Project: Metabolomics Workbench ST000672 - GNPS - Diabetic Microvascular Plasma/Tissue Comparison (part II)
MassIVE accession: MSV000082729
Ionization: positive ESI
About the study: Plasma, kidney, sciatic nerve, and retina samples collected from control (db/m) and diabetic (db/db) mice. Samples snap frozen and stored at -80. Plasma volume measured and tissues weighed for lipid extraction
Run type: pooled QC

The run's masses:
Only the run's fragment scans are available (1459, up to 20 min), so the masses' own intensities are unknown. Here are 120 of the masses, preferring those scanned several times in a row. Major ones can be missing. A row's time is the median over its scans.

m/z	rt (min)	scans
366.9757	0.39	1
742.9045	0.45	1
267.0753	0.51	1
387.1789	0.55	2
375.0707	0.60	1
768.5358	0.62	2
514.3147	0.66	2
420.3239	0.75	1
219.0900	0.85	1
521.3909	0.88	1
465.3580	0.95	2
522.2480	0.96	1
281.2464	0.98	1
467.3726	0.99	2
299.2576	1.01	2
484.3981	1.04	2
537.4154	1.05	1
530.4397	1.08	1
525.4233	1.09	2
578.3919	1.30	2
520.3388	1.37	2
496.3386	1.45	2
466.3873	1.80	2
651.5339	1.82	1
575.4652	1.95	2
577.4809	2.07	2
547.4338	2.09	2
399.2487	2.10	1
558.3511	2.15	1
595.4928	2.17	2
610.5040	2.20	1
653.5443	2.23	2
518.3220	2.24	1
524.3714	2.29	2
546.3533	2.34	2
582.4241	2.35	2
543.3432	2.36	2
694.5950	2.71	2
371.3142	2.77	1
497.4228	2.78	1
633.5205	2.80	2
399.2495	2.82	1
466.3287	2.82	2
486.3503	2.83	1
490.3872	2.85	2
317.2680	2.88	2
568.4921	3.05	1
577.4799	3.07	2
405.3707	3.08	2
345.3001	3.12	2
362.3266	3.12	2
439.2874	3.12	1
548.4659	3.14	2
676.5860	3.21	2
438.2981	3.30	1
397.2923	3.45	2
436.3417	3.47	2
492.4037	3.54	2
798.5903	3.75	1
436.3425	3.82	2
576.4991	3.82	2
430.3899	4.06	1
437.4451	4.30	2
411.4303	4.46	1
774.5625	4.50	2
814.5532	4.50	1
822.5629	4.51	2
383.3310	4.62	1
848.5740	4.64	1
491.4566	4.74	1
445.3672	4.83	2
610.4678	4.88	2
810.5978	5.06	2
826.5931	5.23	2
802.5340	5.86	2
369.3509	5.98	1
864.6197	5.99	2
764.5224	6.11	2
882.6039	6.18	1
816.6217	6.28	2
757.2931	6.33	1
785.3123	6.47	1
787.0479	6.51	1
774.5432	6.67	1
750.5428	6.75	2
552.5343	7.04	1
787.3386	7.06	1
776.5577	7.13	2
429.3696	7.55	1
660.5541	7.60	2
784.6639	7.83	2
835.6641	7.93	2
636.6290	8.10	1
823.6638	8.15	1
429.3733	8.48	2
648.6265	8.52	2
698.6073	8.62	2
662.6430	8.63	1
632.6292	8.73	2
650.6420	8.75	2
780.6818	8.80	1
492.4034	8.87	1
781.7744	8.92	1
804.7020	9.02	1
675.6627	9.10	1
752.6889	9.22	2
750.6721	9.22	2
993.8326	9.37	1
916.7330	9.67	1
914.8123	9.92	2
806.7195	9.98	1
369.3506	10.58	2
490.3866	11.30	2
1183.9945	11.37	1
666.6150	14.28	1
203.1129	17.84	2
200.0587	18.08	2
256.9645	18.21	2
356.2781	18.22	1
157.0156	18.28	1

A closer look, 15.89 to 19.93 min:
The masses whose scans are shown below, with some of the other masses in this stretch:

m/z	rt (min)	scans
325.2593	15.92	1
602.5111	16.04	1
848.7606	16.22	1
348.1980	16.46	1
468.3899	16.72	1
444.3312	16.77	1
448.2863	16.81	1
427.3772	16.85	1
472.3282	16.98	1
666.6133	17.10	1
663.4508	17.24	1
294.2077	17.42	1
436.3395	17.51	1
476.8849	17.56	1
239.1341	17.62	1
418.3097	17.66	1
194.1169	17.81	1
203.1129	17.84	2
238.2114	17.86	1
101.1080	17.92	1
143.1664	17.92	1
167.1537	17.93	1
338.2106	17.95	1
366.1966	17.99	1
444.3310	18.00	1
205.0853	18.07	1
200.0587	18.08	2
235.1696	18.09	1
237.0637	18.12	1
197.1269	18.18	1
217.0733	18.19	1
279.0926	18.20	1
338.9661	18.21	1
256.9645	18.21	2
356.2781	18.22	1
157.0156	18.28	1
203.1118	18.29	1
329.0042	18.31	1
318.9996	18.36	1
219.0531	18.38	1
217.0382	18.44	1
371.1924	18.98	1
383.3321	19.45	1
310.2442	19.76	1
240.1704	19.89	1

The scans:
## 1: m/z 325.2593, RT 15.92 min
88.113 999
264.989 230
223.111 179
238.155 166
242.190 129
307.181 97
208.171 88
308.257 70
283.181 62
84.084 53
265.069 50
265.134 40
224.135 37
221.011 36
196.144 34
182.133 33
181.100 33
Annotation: Small ions: 88.113 C5H14N+. Candidate ion formulas, none certain: C17H33N4O2+, score 0.08. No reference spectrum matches.

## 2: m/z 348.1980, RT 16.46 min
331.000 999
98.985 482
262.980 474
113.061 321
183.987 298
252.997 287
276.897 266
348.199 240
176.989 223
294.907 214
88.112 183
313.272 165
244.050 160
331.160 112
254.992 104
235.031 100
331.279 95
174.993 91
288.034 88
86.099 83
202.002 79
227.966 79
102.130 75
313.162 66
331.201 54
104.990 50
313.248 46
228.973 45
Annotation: Small ions: 113.061 C6H9O2+, 88.112 C5H14N+. Formula: undetermined. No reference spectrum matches.

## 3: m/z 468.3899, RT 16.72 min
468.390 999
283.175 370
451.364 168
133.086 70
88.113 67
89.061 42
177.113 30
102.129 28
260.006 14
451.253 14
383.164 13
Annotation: [M+NH4]+ of C24H50O7; a weak lead is Hexaethylene glycol monododecyl ether, CCCCCCCCCCCCOCCOCCOCCOCCOCCOCCO or something close to it.
Candidates for C24H50O7 [M+NH4]+, with the chance of each: Hexaethylene glycol monododecyl ether, CCCCCCCCCCCCOCCOCCOCCOCCOCCOCCO (27%); CCCCCCCCCCC(C)OCCOCCOCCOCCOCCOCCO (in silico) (4%); CCCCCCCC(CCCC)OCCOCCOCCOCCOCCOCCO (3%); something else (66%)
Peak formulas, by exact mass: 283.175 = C12H27O7+; 451.364 = C24H51O7+; 468.390 = precursor

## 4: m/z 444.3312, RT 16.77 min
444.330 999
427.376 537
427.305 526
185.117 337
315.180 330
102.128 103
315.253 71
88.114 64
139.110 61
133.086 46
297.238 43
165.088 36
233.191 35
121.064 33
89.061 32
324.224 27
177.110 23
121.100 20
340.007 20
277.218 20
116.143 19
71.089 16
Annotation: Ion formula probably C24H46NO6+. This spectrum alone may not be enough to confirm it.
Candidates for C24H42O6 [M+NH4]+, with the chance of each: CC(C)(C)CC(C)(C)c1ccc(OCCOCCOCCOCCOCCO)cc1 (39%); something else (61%)
Peak formulas, by exact mass: 121.064 = C8H9O+; 185.117 = C10H17O3+; 233.191 = C16H25O+; 315.180 = C16H27O6+; 315.253 = C18H35O4+; 427.305 = C24H43O6+; 444.330 = precursor

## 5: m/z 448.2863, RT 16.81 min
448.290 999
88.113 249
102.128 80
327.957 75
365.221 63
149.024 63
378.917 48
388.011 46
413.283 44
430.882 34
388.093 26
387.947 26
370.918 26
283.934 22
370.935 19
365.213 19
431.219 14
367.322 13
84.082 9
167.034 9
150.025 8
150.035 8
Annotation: Small ions: 102.128 C6H16N+, 88.113 C5H14N+. Formula: undetermined. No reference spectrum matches.

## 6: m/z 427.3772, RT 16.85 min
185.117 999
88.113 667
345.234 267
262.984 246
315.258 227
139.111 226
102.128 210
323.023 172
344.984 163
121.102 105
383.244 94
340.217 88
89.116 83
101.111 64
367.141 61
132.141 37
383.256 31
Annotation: Small ions: 121.102 C9H13+, 102.128 C6H16N+, 88.113 C5H14N+. Formula: undetermined. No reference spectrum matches.

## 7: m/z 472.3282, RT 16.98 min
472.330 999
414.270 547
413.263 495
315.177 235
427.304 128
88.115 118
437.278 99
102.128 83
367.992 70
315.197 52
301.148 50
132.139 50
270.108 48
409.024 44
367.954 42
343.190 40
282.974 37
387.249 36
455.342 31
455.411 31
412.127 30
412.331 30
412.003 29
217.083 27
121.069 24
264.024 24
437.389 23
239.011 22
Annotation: Small ions: 132.139 C7H18NO+, 102.128 C6H16N+. Formula: undetermined. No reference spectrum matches.

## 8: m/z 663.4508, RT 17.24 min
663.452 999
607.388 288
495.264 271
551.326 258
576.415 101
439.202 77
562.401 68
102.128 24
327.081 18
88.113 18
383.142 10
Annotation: Ion formula probably C42H64O4P+. This spectrum alone may not be enough to confirm it.
Peak formulas, by exact mass: 439.202 = C26H32O4P+; 495.264 = C30H40O4P+; 551.326 = C34H48O4P+; 663.452 = precursor

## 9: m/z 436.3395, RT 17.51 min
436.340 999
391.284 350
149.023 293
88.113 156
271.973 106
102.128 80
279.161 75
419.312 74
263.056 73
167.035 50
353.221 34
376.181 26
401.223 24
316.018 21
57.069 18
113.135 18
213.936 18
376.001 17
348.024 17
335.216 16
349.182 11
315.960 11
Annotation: Mass differences fit C2H7N to 391.284. Small ions: 102.128 C6H16N+, 88.113 C5H14N+, 57.069 C4H9+. Formula: undetermined. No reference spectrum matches.

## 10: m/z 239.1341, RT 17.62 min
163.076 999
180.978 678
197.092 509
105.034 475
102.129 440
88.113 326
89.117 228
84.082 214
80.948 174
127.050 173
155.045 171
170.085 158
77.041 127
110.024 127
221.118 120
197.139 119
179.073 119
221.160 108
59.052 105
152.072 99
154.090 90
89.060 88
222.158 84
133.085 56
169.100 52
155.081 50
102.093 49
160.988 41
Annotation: Formula: undetermined. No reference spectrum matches.

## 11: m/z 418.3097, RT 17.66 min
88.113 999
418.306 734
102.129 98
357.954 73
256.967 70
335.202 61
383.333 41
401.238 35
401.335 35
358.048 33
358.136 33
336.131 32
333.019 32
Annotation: Small ions: 102.129 C6H16N+, 88.113 C5H14N+. Candidate ion formulas, none certain: C29H40NO+, score 0.17. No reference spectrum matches.

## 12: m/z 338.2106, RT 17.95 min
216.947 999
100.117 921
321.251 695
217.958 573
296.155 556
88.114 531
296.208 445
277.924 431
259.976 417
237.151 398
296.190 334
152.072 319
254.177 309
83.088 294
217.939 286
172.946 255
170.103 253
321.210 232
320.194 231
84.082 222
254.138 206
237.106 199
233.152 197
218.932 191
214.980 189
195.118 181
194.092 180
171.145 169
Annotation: Small ions: 152.072 C8H10NO2+. Formula: undetermined. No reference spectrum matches.

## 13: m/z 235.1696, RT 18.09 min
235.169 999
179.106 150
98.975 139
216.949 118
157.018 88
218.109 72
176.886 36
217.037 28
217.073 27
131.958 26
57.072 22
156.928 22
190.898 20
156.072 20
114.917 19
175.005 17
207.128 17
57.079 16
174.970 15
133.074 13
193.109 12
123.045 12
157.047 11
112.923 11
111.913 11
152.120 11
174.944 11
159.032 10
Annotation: [M+H]+ of C15H22O2; best candidate, uncertain: 3,5-Ditert-butyl-4-hydroxybenzaldehyde, CC(C)(C)c1cc(C=O)cc(C(C)(C)C)c1O.

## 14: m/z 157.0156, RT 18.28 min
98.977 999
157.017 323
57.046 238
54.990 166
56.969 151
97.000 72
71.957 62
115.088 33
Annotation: Likely inorganic or metal-containing ion.

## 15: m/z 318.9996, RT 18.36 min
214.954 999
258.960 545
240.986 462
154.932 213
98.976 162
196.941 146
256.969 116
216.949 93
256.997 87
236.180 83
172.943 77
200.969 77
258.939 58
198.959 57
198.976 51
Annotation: Likely inorganic or metal-containing ion.

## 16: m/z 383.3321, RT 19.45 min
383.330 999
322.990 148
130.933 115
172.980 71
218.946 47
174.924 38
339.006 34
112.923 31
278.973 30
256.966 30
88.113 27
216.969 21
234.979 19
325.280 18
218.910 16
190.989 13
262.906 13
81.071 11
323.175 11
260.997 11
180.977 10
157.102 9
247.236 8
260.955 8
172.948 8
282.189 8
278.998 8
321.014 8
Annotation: Small ions: 157.102 C12H13+, 81.071 C6H9+. Formula: undetermined. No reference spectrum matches.

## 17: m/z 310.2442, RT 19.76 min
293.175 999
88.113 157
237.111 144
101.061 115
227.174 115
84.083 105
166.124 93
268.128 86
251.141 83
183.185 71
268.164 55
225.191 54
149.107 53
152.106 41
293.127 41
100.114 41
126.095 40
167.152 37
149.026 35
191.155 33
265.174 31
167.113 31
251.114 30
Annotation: Small ions: 101.061 C5H9O2+, 88.113 C5H14N+. Formula: undetermined. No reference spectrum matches.

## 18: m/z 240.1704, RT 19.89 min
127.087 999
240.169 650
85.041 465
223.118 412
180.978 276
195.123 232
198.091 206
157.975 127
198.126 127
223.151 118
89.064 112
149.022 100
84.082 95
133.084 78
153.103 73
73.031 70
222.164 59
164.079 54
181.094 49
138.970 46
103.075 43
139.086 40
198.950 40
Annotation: Mass differences fit C3H6 to 198.126. Small ions: 153.103 C8H13N2O+, 127.087 C6H11N2O+, 85.041 C3H5N2O+. Formula: undetermined. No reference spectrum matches.

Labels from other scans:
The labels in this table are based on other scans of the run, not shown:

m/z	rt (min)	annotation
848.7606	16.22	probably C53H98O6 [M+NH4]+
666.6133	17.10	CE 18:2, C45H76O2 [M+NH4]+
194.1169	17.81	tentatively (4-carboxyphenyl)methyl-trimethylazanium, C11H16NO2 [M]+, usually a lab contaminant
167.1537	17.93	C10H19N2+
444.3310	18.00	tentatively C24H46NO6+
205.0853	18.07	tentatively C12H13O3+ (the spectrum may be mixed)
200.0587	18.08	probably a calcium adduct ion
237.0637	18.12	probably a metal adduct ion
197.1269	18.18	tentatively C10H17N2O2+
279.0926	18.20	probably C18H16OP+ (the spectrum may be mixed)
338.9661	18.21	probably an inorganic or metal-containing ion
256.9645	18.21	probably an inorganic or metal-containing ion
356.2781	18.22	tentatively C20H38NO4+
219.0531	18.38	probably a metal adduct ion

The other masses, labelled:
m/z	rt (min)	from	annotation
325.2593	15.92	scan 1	no label
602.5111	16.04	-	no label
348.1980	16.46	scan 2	no label
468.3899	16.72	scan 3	tentatively Hexaethylene glycol monododecyl ether or an isomer, C24H50O7 [M+NH4]+, usually a lab contaminant
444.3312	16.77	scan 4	tentatively C24H46NO6+
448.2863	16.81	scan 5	no label
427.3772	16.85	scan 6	no label
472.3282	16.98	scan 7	no label
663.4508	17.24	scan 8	tentatively C42H64O4P+
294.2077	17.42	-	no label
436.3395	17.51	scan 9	no label
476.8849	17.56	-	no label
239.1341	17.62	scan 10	no label
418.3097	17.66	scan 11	no label
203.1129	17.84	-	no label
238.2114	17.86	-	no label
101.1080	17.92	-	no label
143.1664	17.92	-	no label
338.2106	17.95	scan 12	no label
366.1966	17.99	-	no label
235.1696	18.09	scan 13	tentatively 3,5-Ditert-butyl-4-hydroxybenzaldehyde, C15H22O2 [M+H]+, usually a lab contaminant
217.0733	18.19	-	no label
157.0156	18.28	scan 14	probably an inorganic or metal-containing ion
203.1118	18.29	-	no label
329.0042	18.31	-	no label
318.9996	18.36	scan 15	probably an inorganic or metal-containing ion
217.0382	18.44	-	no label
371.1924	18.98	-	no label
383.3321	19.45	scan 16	no label
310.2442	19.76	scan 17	no label
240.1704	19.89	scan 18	no label